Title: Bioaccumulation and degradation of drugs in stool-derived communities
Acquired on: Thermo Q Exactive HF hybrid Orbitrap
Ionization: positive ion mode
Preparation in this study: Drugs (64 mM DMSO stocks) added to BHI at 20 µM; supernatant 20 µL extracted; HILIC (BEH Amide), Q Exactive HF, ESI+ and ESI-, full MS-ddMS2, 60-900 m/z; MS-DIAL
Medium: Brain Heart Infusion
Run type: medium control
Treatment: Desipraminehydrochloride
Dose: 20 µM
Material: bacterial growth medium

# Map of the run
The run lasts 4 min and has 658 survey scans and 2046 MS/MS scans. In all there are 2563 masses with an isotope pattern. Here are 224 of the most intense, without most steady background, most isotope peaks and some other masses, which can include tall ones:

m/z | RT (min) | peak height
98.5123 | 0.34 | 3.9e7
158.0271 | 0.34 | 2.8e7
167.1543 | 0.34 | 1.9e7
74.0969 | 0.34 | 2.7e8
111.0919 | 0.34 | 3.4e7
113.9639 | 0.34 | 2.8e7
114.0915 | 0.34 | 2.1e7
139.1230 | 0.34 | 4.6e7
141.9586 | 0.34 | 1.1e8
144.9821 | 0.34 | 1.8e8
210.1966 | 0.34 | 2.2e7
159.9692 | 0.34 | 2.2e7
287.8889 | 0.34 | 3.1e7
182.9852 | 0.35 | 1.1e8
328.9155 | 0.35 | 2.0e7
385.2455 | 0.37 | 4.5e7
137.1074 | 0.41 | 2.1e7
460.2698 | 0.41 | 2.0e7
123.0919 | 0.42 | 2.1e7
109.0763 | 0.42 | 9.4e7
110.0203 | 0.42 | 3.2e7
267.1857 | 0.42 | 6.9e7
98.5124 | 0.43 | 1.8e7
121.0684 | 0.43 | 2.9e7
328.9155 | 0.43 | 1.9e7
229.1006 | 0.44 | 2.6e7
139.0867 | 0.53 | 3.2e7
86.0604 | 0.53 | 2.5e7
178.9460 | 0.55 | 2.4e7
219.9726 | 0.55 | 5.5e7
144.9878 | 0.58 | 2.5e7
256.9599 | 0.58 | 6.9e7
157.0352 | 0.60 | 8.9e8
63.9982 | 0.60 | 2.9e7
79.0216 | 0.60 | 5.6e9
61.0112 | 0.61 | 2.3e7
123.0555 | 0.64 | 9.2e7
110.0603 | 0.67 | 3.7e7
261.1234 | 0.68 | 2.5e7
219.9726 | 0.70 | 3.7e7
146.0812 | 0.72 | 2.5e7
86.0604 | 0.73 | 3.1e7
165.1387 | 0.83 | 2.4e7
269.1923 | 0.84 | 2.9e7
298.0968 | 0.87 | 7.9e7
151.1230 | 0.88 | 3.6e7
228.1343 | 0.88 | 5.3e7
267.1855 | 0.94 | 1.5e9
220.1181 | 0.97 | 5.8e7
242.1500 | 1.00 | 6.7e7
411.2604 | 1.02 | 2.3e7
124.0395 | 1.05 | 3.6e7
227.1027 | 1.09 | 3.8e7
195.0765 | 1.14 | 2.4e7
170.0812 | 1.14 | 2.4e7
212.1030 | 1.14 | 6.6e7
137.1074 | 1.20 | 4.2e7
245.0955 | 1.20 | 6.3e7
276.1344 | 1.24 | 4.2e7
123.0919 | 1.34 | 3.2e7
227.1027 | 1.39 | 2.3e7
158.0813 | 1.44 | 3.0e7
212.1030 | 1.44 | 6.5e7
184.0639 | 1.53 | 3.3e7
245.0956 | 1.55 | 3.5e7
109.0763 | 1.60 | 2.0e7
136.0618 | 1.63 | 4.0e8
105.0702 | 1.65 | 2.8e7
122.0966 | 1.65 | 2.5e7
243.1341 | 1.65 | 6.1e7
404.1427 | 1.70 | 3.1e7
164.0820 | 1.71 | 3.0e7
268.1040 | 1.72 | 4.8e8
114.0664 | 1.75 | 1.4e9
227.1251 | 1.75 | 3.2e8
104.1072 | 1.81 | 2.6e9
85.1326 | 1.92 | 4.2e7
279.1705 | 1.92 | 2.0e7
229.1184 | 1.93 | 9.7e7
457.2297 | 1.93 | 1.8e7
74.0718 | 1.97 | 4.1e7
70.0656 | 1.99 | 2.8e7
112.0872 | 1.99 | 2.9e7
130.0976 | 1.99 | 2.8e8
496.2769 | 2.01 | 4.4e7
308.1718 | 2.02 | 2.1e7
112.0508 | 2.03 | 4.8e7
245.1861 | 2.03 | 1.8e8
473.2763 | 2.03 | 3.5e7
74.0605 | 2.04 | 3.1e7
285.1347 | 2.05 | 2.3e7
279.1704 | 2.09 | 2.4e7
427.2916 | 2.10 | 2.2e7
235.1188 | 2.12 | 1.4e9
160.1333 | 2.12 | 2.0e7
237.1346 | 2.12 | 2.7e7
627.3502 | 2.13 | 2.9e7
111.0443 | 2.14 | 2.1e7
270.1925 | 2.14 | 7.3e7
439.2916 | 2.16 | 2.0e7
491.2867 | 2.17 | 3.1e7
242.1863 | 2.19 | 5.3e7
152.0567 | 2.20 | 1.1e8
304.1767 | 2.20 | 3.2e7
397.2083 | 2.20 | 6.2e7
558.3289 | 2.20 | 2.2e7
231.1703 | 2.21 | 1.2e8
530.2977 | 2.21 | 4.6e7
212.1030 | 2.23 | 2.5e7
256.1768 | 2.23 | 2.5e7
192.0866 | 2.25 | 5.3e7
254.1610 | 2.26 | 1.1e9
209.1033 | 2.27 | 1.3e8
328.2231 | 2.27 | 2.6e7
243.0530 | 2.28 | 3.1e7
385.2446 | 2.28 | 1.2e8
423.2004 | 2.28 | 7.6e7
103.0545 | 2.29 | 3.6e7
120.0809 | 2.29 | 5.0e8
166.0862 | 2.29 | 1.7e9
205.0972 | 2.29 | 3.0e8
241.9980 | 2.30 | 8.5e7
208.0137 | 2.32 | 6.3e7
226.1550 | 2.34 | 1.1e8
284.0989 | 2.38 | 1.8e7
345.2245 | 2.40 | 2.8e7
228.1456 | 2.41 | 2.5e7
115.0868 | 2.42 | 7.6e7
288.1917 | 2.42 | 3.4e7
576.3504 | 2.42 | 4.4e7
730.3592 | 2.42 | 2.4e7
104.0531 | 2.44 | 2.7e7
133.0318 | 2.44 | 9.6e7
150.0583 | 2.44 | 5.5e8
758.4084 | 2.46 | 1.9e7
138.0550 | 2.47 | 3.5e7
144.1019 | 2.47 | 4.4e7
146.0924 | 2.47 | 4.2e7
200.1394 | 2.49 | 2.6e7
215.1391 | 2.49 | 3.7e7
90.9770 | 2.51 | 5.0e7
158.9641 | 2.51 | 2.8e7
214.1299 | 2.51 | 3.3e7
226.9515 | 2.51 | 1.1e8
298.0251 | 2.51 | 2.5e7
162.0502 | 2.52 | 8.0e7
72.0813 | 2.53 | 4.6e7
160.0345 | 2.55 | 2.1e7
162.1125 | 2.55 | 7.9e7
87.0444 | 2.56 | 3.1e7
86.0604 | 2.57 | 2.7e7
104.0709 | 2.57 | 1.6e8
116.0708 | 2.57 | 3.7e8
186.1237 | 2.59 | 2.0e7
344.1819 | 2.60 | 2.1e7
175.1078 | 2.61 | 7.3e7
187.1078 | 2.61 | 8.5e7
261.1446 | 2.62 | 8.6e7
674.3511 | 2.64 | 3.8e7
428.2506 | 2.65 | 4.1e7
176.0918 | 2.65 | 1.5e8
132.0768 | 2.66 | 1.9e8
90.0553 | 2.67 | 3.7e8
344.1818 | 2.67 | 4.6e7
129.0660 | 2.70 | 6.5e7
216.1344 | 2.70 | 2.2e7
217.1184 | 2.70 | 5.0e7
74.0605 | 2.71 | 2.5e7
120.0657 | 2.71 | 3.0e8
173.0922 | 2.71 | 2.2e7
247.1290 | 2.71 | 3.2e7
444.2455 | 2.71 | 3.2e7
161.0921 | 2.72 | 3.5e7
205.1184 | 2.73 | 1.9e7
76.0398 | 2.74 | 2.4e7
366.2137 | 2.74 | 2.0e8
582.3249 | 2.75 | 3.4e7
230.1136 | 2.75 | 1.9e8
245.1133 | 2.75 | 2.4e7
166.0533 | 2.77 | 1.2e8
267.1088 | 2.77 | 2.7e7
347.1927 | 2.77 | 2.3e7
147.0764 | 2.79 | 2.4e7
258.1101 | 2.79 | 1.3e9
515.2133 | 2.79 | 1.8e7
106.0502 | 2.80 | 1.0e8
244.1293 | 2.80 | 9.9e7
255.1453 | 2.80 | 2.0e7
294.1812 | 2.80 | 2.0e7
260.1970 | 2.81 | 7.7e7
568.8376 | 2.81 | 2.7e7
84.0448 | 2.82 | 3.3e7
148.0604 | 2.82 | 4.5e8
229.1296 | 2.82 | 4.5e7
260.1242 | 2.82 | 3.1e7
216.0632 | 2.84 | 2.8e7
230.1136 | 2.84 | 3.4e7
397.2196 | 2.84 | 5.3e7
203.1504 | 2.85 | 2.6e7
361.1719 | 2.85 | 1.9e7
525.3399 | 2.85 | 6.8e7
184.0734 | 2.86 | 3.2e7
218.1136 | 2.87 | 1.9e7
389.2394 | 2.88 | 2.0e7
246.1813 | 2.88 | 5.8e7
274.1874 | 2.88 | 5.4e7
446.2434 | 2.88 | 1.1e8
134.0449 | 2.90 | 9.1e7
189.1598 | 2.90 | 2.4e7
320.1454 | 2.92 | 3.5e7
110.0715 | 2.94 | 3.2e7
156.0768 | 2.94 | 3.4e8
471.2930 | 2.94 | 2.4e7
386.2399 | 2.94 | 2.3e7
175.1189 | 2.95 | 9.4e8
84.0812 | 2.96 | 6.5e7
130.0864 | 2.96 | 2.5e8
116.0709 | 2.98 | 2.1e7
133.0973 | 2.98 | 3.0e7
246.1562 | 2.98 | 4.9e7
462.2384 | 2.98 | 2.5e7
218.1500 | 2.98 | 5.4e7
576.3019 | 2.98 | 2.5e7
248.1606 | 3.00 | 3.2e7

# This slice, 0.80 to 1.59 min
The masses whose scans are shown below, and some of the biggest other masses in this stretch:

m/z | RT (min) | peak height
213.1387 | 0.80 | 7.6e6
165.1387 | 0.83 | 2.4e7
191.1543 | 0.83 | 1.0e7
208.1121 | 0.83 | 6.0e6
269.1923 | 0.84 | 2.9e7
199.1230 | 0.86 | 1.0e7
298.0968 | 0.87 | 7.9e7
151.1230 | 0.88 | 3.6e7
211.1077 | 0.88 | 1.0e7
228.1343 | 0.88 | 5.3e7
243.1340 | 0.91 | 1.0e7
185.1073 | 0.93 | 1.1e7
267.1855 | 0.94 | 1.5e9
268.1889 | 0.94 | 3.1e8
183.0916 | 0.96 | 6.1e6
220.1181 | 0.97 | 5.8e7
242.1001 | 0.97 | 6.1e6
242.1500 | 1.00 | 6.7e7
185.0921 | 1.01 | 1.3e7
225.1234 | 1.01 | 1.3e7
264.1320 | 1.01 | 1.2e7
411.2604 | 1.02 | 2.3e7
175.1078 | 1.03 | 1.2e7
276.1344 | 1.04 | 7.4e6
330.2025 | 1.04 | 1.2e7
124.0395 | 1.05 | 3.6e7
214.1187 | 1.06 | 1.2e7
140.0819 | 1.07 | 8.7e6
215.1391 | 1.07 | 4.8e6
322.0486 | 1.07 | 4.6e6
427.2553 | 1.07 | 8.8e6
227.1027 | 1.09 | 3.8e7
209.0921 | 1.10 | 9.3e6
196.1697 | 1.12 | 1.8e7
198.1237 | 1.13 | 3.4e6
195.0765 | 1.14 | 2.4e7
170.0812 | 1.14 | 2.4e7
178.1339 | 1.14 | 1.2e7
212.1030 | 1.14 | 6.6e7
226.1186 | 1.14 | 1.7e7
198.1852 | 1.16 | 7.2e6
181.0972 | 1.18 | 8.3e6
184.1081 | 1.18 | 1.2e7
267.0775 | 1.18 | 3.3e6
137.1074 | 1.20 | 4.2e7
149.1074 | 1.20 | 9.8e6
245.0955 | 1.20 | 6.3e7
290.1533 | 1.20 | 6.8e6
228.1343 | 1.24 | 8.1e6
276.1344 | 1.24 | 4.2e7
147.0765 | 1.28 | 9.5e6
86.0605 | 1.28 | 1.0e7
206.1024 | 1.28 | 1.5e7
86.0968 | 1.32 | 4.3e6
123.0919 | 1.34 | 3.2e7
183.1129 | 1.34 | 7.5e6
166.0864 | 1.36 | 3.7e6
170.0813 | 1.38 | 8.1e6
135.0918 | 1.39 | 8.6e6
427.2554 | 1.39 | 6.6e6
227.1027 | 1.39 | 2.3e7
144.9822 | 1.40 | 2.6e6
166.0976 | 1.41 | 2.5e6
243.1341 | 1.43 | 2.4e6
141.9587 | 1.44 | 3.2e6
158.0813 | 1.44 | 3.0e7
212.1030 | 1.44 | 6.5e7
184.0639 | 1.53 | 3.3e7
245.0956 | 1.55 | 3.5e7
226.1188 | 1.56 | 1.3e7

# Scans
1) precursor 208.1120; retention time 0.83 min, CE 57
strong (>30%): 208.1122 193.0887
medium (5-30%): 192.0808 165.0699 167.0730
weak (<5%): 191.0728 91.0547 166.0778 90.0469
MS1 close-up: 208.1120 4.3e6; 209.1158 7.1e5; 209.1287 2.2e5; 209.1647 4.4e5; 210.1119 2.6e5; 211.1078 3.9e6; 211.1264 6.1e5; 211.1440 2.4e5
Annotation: Formula C15H13N ([M+H]+), rings plus double bonds: 10. No structure assigned.
Annotated peaks:
- 165.0699 C13H9+ (loss of C2H5N)
- 192.0808 C14H10N+ (loss of CH4)
- 193.0887 C14H11N+•
- 208.1122 C15H14N+ (precursor)

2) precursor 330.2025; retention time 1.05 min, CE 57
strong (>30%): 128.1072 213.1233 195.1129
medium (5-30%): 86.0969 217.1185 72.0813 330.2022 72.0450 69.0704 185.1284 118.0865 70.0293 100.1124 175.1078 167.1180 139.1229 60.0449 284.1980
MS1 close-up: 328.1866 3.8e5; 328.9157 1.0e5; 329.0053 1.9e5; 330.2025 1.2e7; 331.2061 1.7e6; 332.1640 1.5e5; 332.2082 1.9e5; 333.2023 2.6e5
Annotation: Ion C15H28N3O5+, likely [M+H]+ of C15H27N3O5; structure open. (p = 0.86). Class: Carboxylic acids and derivatives.
Annotated peaks:
- 60.0449 C2H6NO+
- 69.0704 C5H9+
- 70.0293 C3H4NO+
- 72.0450 C3H6NO+
- 72.0813 C4H10N+
- 86.0969 C5H12N+
- 100.1124 C6H14N+
- 118.0865 C5H12NO2+
- 128.1072 C7H14NO+
- 139.1229 C8H15N2+
- 167.1180 C9H15N2O+
- 175.1078 C7H15N2O3+
- 185.1284 C9H17N2O2+
- 195.1129 C10H15N2O2+
- 213.1233 C10H17N2O3+
- 217.1185 C9H17N2O4+
- 284.1980 C14H26N3O3+ (loss of CH2O2)
- 330.2022 C15H28N3O5+ (precursor)

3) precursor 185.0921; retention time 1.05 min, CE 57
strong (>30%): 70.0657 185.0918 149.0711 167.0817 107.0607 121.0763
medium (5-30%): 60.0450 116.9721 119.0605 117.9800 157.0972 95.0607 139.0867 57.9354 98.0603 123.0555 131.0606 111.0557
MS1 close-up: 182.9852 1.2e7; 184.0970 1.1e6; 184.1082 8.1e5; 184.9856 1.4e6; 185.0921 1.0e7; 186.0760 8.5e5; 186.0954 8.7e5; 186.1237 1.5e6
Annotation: [M+H]+ of C8H12N2O3; a weak lead is O=C1NC(CO)C(=O)N2CCCC12 or something close to it. (p = 0.58).
Annotated peaks:
- 60.0450 C2H6NO+
- 70.0657 C4H8N+
- 95.0607 C5H7N2+ (loss of C3H6O3)
- 98.0603 C5H8NO+ (loss of C3H5NO2)
- 107.0607 C6H7N2+ (loss of C2H6O3)
- 111.0557 C5H7N2O+ (loss of C3H6O2)
- 119.0605 C7H7N2+
- 121.0763 C7H9N2+ (loss of CH2O2 + H2O)
- 123.0555 C6H7N2O+ (loss of C2H6O2)
- 131.0606 C8H7N2+ (loss of 3 H2O)
- 139.0867 C7H11N2O+ (loss of CH2O2)
- 149.0711 C8H9N2O+ (loss of 2 H2O)
- 157.0972 C7H13N2O2+ (loss of CO)
- 167.0817 C8H11N2O2+ (loss of H2O)
- 185.0918 C8H13N2O3+ (precursor)

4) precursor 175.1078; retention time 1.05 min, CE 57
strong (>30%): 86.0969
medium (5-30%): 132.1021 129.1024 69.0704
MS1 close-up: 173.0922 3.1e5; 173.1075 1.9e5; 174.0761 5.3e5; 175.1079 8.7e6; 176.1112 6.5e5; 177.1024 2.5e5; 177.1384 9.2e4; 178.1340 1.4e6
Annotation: [M+H]+ of C7H14N2O3; a weak lead is 2-(carbamoylamino)-3-methylpentanoic acid, CCC(C)C(NC(N)=O)C(=O)O or something close to it. (p = 0.51). Class: Carboxylic acids and derivatives.
Chance of each structure for C7H14N2O3 [M+H]+:
- 2-(carbamoylamino)-3-methylpentanoic acid, CCC(C)C(NC(N)=O)C(=O)O, p=0.40
- CC(C)CC(NC(N)=O)C(=O)O, p=0.04
- none of these, p=0.56
Annotated peaks:
- 69.0704 C5H9+
- 86.0969 C5H12N+ (loss of C2H3NO3)
- 129.1024 C6H13N2O+ (loss of CH2O2)
- 132.1021 C6H14NO2+ (loss of HNCO)

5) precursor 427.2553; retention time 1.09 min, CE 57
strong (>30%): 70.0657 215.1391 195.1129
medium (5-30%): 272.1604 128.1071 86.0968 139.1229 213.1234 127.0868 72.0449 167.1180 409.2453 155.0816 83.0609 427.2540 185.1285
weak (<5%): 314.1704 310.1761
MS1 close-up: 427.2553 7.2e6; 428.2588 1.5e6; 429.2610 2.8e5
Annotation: Ion C20H35N4O6+, likely [M+H]+ of C20H34N4O6; structure open. (p = 0.89). Class: Polypeptides.
Chance of each structure for C20H34N4O6 [M+H]+:
- CC(=O)NC(CC(C)C)C(=O)NCC(=O)N1CCCC1C(=O)NC(C(=O)O)C(C)C (in silico), p=0.12
- none of these, p=0.88
Annotated peaks:
- 70.0657 C4H8N+
- 72.0449 C3H6NO+
- 83.0609 C4H7N2+
- 86.0968 C5H12N+
- 127.0868 C6H11N2O+
- 128.1071 C7H14NO+
- 139.1229 C8H15N2+
- 155.0816 C7H11N2O2+
- 167.1180 C9H15N2O+
- 185.1285 C9H17N2O2+
- 195.1129 C10H15N2O2+
- 213.1234 C10H17N2O3+
- 215.1391 C10H19N2O3+
- 272.1604 C12H22N3O4+
- 409.2453 C20H33N4O5+ (loss of H2O)
- 427.2540 C20H35N4O6+ (precursor)

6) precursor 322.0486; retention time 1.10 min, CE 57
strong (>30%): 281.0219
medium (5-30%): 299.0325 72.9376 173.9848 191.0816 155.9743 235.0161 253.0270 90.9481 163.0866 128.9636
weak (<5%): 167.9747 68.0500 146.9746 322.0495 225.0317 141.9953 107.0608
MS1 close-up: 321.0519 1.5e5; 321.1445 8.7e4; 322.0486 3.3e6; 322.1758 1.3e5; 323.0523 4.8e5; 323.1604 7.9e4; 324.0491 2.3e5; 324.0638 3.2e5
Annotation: Reads as iron adduct ion (FeC12H16N3O4+). (p = 0.83)

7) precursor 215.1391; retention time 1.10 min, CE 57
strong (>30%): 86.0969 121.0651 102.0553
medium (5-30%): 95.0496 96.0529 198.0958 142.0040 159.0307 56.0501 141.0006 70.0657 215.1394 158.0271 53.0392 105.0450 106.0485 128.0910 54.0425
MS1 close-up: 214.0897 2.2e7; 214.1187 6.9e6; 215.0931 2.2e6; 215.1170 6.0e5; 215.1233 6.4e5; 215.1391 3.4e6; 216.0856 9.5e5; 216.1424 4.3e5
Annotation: Appears at about the same time as scan 5, whose fragments include this mass, so it may be a piece broken off in the ion source. Without that clue: Ion C10H19N2O3+, likely [M+H]+ of C10H18N2O3; structure open. (p = 0.76) The spectrum may be mixed.
Annotated peaks:
- 53.0392 C4H5+
- 56.0501 C3H6N+
- 70.0657 C4H8N+
- 86.0969 C5H12N+
- 95.0496 C6H7O+
- 102.0553 C4H8NO2+
- 105.0450 C6H5N2+
- 121.0651 C8H9O+
- 215.1394 C10H19N2O3+ (precursor)

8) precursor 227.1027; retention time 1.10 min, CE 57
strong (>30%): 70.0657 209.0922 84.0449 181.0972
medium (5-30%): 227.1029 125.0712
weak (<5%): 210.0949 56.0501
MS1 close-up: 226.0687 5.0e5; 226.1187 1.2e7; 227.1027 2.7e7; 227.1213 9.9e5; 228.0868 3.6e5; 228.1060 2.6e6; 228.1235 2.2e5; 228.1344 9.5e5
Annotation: [M+H]+ of C10H14N2O4; a weak lead is Cyclo(Pro-Glu), O=C(O)CCC1NC(=O)C2CCCN2C1=O or something close to it. (p = 0.64). Class: Carboxylic acids and derivatives.
Annotated peaks:
- 70.0657 C4H8N+
- 84.0449 C4H6NO+
- 125.0712 C6H9N2O+
- 181.0972 C9H13N2O2+ (loss of CH2O2)
- 209.0922 C10H13N2O3+ (loss of H2O)
- 227.1029 C10H15N2O4+ (precursor)

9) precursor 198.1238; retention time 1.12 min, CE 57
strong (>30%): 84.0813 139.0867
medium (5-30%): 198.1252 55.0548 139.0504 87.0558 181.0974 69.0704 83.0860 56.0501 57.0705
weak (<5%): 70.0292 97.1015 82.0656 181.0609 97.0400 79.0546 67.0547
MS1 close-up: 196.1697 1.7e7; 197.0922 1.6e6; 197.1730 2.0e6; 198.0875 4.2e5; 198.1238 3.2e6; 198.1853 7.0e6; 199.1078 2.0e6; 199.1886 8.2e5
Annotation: Tentative composition C9H16N3O2+. (p = 0.77) The spectrum may be mixed.
Annotated peaks:
- 55.0548 C4H7+
- 56.0501 C3H6N+
- 57.0705 C4H9+
- 69.0704 C5H9+
- 70.0292 C3H4NO+
- 82.0656 C5H8N+
- 83.0860 C6H11+
- 84.0813 C5H10N+
- 87.0558 C3H7N2O+
- 97.1015 C7H13+
- 139.0504 C6H7N2O2+ (loss of C3H9N)
- 139.0867 C7H11N2O+ (loss of C2H5NO)
- 181.0974 C9H13N2O2+ (loss of NH3)
- 198.1252 C9H16N3O2+ (precursor)

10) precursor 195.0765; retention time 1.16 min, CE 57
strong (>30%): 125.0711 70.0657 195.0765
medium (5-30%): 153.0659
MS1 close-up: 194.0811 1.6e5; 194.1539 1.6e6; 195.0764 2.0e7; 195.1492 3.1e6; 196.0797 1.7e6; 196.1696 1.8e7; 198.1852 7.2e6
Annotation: [M+H-H2O]+ of C9H12N2O4; a weak lead is O=C(O)CC1NC(=O)C2CCCN2C1=O or something close to it. (p = 0.61).
Annotated peaks:
- 70.0657 C4H8N+
- 125.0711 C6H9N2O+ (loss of C3H2O2)
- 153.0659 C7H9N2O2+ (loss of C2H2O)
- 195.0765 C9H11N2O3+ (precursor)

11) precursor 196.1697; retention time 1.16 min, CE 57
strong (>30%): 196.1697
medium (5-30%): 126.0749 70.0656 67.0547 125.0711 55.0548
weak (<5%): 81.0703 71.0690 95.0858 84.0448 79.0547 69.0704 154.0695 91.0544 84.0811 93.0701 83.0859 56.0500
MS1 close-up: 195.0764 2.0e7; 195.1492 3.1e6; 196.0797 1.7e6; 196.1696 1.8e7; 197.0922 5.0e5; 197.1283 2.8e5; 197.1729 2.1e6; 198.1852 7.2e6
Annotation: The ion is C12H22NO+. (p = 1.00).
Annotated peaks:
- 55.0548 C4H7+
- 56.0500 C3H6N+
- 67.0547 C5H7+
- 69.0704 C5H9+
- 70.0656 C4H8N+
- 79.0547 C6H7+
- 81.0703 C6H9+
- 83.0859 C6H11+
- 84.0448 C4H6NO+
- 84.0811 C5H10N+
- 91.0544 C7H7+
- 93.0701 C7H9+
- 95.0858 C7H11+
- 196.1697 C12H22NO+ (precursor)

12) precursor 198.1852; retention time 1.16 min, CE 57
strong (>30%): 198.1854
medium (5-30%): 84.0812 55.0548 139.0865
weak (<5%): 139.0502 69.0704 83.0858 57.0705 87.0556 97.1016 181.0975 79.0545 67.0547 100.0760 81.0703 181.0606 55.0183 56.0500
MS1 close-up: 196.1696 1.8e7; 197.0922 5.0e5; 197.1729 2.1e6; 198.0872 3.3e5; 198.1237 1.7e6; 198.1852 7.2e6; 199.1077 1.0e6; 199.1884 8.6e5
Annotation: Tentatively Azacyclotridecan-2-one, O=C1CCCCCCCCCCCN1 (C12H23NO, [M+H]+). (p = 0.63).
Chance of each structure:
- Azacyclotridecan-2-one, O=C1CCCCCCCCCCCN1 as [M+H]+, p=0.63
- 5-aminododecanoic acid, CCCCCCCC(N)CCCC(=O)O as [M+H-H2O]+, p=0.03
- none of these, p=0.34
Annotated peaks:
- 55.0183 C3H3O+
- 55.0548 C4H7+
- 56.0500 C3H6N+
- 57.0705 C4H9+
- 67.0547 C5H7+
- 69.0704 C5H9+
- 79.0545 C6H7+
- 81.0703 C6H9+
- 83.0858 C6H11+
- 84.0812 C5H10N+
- 97.1016 C7H13+
- 100.0760 C5H10NO+ (loss of C7H14)
- 198.1854 C12H24NO+ (precursor)

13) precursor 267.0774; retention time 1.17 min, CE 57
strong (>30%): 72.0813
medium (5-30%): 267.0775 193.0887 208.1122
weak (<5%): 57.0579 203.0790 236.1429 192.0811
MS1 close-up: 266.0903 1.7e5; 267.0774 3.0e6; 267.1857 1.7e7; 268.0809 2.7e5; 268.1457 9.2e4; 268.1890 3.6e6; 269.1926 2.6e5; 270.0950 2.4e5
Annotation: [M+Na]+ of C10H16N2O3S; a weak lead is Cyclo(L-Pro-OMet), C[S+]([O-])CCC1NC(=O)C2CCCN2C1=O or something close to it. (p = 0.60) Class: Carboxylic acids and derivatives. This ion alone may not settle the call. The spectrum may be mixed.
Annotated peaks:
- 72.0813 C4H10N+
- 267.0775 C10H16N2NaO3S+ (precursor)

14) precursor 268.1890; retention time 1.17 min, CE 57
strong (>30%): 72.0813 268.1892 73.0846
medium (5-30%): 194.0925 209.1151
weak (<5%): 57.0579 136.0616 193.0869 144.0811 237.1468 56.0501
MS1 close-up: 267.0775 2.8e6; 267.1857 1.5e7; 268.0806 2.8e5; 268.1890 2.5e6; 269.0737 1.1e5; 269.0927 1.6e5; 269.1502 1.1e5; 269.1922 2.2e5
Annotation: Likely desipramine, CNCCCN1c2ccccc2CCc2ccccc21 (C18H22N2, [M+H]+). (p = 0.81) Class: Benzazepines. What was isolated is the M+1 isotope of that ion.

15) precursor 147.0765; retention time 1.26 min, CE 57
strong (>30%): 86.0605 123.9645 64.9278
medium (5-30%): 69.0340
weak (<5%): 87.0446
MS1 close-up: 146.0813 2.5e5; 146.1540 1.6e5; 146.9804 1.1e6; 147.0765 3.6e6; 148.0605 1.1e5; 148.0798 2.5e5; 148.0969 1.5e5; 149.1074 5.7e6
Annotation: Tentatively 4-Ureido-butyric acid, NC(=O)NCCCC(=O)O (C5H10N2O3, [M+H]+). (p = 0.50).
Chance of each structure for C5H10N2O3 [M+H]+:
- 4-Ureido-butyric acid, NC(=O)NCCCC(=O)O, p=0.50
- none of these, p=0.50
Annotated peaks:
- 69.0340 C4H5O+ (loss of CH6N2O2)
- 86.0605 C4H8NO+ (loss of CH3NO2)
- 87.0446 C4H7O2+ (loss of CH4N2O)

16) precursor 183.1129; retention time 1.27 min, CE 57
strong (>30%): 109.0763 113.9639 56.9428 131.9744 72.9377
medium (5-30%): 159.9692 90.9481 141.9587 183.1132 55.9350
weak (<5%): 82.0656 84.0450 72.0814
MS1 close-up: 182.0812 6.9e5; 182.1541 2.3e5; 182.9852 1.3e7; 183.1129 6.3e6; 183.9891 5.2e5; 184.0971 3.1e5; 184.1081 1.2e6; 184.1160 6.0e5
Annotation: Reads as inorganic or metal-containing ion. A better scan would help confirm this. (p = 0.78) The spectrum may be mixed.

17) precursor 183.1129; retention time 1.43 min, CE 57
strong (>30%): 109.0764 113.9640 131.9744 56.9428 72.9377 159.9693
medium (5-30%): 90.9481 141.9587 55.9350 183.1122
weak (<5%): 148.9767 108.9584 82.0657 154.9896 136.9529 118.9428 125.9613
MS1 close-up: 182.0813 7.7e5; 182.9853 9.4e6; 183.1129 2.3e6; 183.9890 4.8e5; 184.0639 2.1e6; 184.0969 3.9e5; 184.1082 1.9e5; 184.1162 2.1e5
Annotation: Reads as inorganic or metal-containing ion. Possibly formed in the source. (p = 0.80) The spectrum may be mixed.

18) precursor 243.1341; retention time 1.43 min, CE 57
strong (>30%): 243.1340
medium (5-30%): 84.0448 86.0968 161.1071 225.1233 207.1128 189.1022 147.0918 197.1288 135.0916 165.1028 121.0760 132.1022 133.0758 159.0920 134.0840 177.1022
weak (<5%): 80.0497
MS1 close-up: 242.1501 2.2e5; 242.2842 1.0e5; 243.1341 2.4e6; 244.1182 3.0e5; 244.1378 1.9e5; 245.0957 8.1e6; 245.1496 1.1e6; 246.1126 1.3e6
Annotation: Tentative composition C11H19N2O4+. (p = 0.83).
Chance of each structure for C11H18N2O4 [M+H]+:
- Pyroglutamylleucine, CC(C)CC(NC(=O)C1CCC(=O)N1)C(=O)O, p=0.15
- none of these, p=0.85
Annotated peaks:
- 80.0497 C5H6N+
- 84.0448 C4H6NO+
- 86.0968 C5H12N+
- 121.0760 C7H9N2+
- 132.1022 C6H14NO2+
- 133.0758 C8H9N2+
- 134.0840 C8H10N2+•
- 135.0916 C8H11N2+
- 147.0918 C9H11N2+
- 159.0920 C10H11N2+
- 161.1071 C10H13N2+
- 165.1028 C9H13N2O+ (loss of C2H6O3)
- 177.1022 C10H13N2O+
- 189.1022 C11H13N2O+ (loss of 3 H2O)
- 197.1288 C10H17N2O2+ (loss of CH2O2)
- 207.1128 C11H15N2O2+ (loss of 2 H2O)
- 225.1233 C11H17N2O3+ (loss of H2O)
- 243.1340 C11H19N2O4+ (precursor)

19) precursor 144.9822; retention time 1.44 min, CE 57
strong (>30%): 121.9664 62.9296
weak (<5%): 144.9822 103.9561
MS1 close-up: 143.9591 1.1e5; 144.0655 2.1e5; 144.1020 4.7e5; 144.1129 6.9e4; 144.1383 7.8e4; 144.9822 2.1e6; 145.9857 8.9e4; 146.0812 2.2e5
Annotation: Reads as inorganic or metal-containing ion. (p = 0.80)

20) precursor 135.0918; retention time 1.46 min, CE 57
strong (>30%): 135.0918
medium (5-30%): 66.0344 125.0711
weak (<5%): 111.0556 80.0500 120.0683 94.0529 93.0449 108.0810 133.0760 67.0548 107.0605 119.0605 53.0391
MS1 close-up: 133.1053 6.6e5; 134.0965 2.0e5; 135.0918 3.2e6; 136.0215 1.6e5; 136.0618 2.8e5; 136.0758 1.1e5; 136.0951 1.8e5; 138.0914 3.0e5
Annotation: Ion C8H11N2+, likely [M+H]+ of C8H10N2; structure open. (p = 0.83).
Chance of each structure for C8H10N2 [M+H]+:
- 5,6,7,8-tetrahydroquinoxaline, c1cnc2c(n1)CCCC2, p=0.13
- 2-Allyl-6-methylpyrazine, C=CCc1cncc(C)n1, p=0.06
- none of these, p=0.81
Annotated peaks:
- 53.0391 C4H5+ (loss of C4H6N2)
- 66.0344 C4H4N+ (loss of C4H7N)
- 67.0548 C5H7+ (loss of C3H4N2)
- 80.0500 C5H6N+ (loss of C3H5N)
- 93.0449 C5H5N2+ (loss of C3H6)
- 94.0529 C5H6N2+•
- 107.0605 C6H7N2+ (loss of C2H4)
- 108.0810 C7H10N+ (loss of HCN)
- 119.0605 C7H7N2+ (loss of CH4)
- 120.0683 C7H8N2+•
- 135.0918 C8H11N2+ (precursor)

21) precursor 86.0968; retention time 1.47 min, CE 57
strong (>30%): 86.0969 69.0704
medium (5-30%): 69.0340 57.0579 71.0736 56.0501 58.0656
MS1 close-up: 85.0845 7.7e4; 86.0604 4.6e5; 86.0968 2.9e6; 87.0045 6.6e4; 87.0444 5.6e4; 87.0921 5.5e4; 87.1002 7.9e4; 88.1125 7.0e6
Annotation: Ion C5H12N+, likely [M+H]+ of C5H11N; structure open. (p = 0.73).
Annotated peaks:
- 56.0501 C3H6N+ (loss of C2H6)
- 58.0656 C3H8N+ (loss of C2H4)
- 69.0704 C5H9+ (loss of NH3)
- 86.0969 C5H12N+ (precursor)

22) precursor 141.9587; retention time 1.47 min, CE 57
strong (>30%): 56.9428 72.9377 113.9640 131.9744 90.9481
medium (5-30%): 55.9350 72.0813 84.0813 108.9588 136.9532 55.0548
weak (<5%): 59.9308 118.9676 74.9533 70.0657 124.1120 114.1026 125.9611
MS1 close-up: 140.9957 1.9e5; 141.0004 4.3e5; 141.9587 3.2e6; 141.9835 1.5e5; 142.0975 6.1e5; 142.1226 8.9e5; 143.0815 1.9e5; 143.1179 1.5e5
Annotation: Reads as inorganic or metal-containing ion. (p = 0.80)

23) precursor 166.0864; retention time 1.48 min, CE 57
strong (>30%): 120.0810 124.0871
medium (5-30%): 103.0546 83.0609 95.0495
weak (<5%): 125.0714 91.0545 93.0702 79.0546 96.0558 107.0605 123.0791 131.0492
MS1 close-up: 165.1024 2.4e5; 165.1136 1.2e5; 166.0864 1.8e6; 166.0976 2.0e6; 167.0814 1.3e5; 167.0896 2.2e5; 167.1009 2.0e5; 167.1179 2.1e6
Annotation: Likely Phenylalanine, NC(Cc1ccccc1)C(=O)O (C9H11NO2, [M+H]+). (p = 0.89) Class: Carboxylic acids and derivatives. The spectrum may be mixed.
Chance of each structure for C9H11NO2 [M+H]+:
- Phenylalanine, NC(Cc1ccccc1)C(=O)O, p=0.89
- none of these, p=0.11
Annotated peaks:
- 95.0495 C6H7O+ (loss of C3H5NO)
- 103.0546 C8H7+ (loss of CH5NO2)
- 120.0810 C8H10N+ phenylalanine immonium

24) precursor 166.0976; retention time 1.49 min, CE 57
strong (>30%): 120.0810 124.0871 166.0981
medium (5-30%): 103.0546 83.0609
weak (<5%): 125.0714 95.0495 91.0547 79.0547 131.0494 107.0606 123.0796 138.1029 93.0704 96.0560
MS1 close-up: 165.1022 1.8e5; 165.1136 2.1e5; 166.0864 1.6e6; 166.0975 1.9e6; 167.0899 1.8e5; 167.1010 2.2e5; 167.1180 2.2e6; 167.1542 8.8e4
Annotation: The ion is C8H12N3O+.

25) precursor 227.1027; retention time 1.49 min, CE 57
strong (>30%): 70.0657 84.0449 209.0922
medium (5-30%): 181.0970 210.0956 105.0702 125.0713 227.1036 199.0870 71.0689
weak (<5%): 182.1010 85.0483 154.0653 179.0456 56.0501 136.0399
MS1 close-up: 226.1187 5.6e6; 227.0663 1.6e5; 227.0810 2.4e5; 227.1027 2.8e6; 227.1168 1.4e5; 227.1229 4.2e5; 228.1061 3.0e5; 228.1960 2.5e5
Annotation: [M+H]+ of C10H14N2O4; a weak lead is Cyclo(Pro-Glu), O=C(O)CCC1NC(=O)C2CCCN2C1=O or something close to it. (p = 0.57). Class: Carboxylic acids and derivatives.
Annotated peaks:
- 70.0657 C4H8N+
- 84.0449 C4H6NO+
- 105.0702 C8H9+
- 125.0713 C6H9N2O+
- 181.0970 C9H13N2O2+ (loss of CH2O2)
- 209.0922 C10H13N2O3+ (loss of H2O)
- 227.1036 C10H15N2O4+ (precursor)

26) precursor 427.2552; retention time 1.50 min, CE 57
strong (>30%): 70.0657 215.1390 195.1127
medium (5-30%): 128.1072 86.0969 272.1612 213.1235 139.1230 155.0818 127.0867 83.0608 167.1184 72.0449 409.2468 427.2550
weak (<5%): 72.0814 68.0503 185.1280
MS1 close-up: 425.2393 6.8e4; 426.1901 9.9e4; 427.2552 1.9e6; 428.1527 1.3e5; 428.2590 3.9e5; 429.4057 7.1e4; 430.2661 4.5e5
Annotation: Ion C20H35N4O6+, likely [M+H]+ of C20H34N4O6; structure open. (p = 0.89). Class: Polypeptides.
Chance of each structure for C20H34N4O6 [M+H]+:
- CC(=O)NC(CC(C)C)C(=O)NCC(=O)N1CCCC1C(=O)NC(C(=O)O)C(C)C (in silico), p=0.12
- none of these, p=0.88
Annotated peaks:
- 70.0657 C4H8N+
- 72.0449 C3H6NO+
- 83.0608 C4H7N2+
- 86.0969 C5H12N+
- 127.0867 C6H11N2O+
- 128.1072 C7H14NO+
- 139.1230 C8H15N2+
- 155.0818 C7H11N2O2+
- 167.1184 C9H15N2O+
- 195.1127 C10H15N2O2+
- 213.1235 C10H17N2O3+
- 215.1390 C10H19N2O3+
- 272.1612 C12H22N3O4+
- 409.2468 C20H33N4O5+ (loss of H2O)
- 427.2550 C20H35N4O6+ (precursor)

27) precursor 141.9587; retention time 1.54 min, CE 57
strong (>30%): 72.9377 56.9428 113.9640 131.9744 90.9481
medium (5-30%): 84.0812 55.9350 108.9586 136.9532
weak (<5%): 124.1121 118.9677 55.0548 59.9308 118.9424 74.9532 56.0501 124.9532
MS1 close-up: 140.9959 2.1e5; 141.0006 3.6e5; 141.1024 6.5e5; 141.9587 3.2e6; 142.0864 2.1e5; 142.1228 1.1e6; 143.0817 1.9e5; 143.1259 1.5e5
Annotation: Reads as inorganic or metal-containing ion. (p = 0.80)

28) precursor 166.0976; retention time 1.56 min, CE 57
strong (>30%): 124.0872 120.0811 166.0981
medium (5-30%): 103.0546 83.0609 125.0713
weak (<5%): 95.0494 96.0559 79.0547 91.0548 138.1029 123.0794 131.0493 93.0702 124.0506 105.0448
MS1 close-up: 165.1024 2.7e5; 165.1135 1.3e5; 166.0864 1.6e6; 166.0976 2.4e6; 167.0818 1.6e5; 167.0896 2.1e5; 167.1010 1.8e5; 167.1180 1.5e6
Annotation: Ion C8H12N3O+, likely [M+H]+ of C8H11N3O; structure open.

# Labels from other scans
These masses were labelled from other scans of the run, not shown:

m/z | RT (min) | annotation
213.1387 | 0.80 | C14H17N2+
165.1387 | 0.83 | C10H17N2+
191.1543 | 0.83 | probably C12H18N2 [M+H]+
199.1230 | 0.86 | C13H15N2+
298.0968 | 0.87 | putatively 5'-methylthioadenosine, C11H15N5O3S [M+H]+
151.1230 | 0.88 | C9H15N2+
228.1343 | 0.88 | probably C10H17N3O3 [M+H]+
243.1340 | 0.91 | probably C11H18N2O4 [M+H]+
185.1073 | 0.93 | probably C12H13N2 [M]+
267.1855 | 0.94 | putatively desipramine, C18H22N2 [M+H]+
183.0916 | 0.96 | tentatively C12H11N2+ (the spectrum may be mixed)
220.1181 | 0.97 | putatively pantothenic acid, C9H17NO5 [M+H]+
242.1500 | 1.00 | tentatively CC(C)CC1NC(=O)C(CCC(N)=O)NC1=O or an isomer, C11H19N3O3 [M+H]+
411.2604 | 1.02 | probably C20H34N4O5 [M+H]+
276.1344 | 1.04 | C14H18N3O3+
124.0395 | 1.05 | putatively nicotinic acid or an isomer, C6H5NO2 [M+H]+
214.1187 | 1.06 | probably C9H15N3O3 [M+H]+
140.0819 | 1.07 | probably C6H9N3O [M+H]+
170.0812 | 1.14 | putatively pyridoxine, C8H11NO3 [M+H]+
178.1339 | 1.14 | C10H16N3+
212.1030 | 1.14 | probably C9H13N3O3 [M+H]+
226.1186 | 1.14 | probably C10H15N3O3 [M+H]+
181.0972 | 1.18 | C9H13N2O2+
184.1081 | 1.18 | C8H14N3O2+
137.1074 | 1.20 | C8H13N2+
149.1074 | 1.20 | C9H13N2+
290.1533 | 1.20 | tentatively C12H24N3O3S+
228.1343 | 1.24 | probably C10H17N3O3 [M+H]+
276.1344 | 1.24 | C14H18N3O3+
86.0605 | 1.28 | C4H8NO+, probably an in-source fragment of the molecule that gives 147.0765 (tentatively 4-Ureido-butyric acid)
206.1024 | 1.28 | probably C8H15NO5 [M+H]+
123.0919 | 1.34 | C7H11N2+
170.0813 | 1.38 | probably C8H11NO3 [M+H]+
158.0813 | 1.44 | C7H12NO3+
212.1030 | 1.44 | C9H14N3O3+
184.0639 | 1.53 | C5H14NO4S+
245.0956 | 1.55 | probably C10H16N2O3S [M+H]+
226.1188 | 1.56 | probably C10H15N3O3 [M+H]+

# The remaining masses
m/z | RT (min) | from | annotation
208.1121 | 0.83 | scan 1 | probably C15H13N [M+H]+
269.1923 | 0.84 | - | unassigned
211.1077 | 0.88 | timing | probably [M+H-NH3]+ of the molecule that gives 228.1343 (C10H17N3O3)
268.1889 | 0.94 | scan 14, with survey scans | probably an isotope peak of 267.1855
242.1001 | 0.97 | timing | probably [M+Na]+ of the molecule that gives 220.1181 (putatively pantothenic acid)
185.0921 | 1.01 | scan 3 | tentatively O=C1NC(CO)C(=O)N2CCCC12 or an isomer, C8H12N2O3 [M+H]+
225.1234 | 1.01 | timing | probably [M+H-NH3]+ of the molecule that gives 242.1500 (tentatively CC(C)CC1NC(=O)C(CCC(N)=O)NC1=O or an isomer)
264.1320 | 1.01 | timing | probably [M+Na]+ of the molecule that gives 242.1500 (tentatively CC(C)CC1NC(=O)C(CCC(N)=O)NC1=O or an isomer)
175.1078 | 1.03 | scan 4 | tentatively 2-(carbamoylamino)-3-methylpentanoic acid or an isomer, C7H14N2O3 [M+H]+
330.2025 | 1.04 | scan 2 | probably C15H27N3O5 [M+H]+
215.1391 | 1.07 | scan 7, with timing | C10H19N2O3+, probably an in-source fragment of the molecule that gives 427.2553 (C20H34N4O6)
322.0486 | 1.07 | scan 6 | probably an iron adduct ion
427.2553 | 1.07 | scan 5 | probably C20H34N4O6 [M+H]+
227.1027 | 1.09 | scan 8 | tentatively Cyclo(Pro-Glu) or an isomer, C10H14N2O4 [M+H]+
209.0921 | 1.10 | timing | probably [M+H-H2O]+ of the molecule that gives 227.1027 (tentatively Cyclo(Pro-Glu) or an isomer)
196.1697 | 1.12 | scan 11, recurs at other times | C12H22NO+ (perhaps background, or a peak's tail)
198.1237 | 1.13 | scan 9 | tentatively C9H16N3O2+ (the spectrum may be mixed)
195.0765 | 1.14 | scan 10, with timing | tentatively O=C(O)CC1NC(=O)C2CCCN2C1=O or an isomer, C9H12N2O4 [M+H-H2O]+, though it may just be [M+H-NH3]+ of the molecule that gives 212.1030 (C9H13N3O3)
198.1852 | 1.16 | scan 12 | tentatively Azacyclotridecan-2-one, C12H23NO [M+H]+, usually a lab contaminant
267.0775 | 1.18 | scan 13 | tentatively Cyclo(L-Pro-OMet) or an isomer, C10H16N2O3S [M+Na]+ (the spectrum may be mixed)
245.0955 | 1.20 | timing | probably [M+H]+ of the molecule that gives 267.0775 (tentatively Cyclo(L-Pro-OMet) or an isomer)
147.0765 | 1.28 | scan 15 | tentatively 4-Ureido-butyric acid, C5H10N2O3 [M+H]+
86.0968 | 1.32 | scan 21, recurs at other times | probably C5H11N [M+H]+ (perhaps background, or a peak's tail)
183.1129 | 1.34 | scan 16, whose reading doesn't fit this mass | unassigned
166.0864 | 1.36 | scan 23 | likely Phenylalanine, C9H11NO2 [M+H]+ (the spectrum may be mixed)
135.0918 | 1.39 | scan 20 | probably C8H10N2 [M+H]+
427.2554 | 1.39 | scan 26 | probably C20H34N4O6 [M+H]+
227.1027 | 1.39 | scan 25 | tentatively Cyclo(Pro-Glu) or an isomer, C10H14N2O4 [M+H]+
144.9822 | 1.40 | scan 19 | probably an inorganic or metal-containing ion
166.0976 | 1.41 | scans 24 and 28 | probably C8H11N3O [M+H]+
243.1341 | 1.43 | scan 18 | tentatively C11H19N2O4+
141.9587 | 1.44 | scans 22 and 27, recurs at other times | probably an inorganic or metal-containing ion (perhaps background, or a peak's tail)

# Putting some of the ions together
- At 0.88 min, 2 masses probably come from one molecule, C10H17N3O3: 228.1343 [M+H]+ and 211.1077 [M+H-NH3]+.
- At 0.97 min, 2 masses probably come from one molecule, putatively pantothenic acid (C9H17NO5): 220.1181 [M+H]+ and 242.1001 [M+Na]+.
- At 1.00 min, 3 masses probably come from one molecule, tentatively CC(C)CC1NC(=O)C(CCC(N)=O)NC1=O or an isomer (C11H19N3O3): 242.1500 [M+H]+, 264.1320 [M+Na]+ and 225.1234 [M+H-NH3]+.
- At 1.07 min, 2 masses probably come from one molecule, C20H34N4O6: 427.2553 [M+H]+ and 215.1391 fragment.
- At 1.09 min, 2 masses probably come from one molecule, tentatively Cyclo(Pro-Glu) or an isomer (C10H14N2O4): 227.1027 [M+H]+ and 209.0921 [M+H-H2O]+.
- At 1.18 min, 2 masses probably come from one molecule, tentatively Cyclo(L-Pro-OMet) or an isomer (C10H16N2O3S): 267.0775 [M+Na]+ and 245.0955 [M+H]+.
- At 1.28 min, 2 masses probably come from one molecule, tentatively 4-Ureido-butyric acid (C5H10N2O3): 147.0765 [M+H]+ and 86.0605 fragment.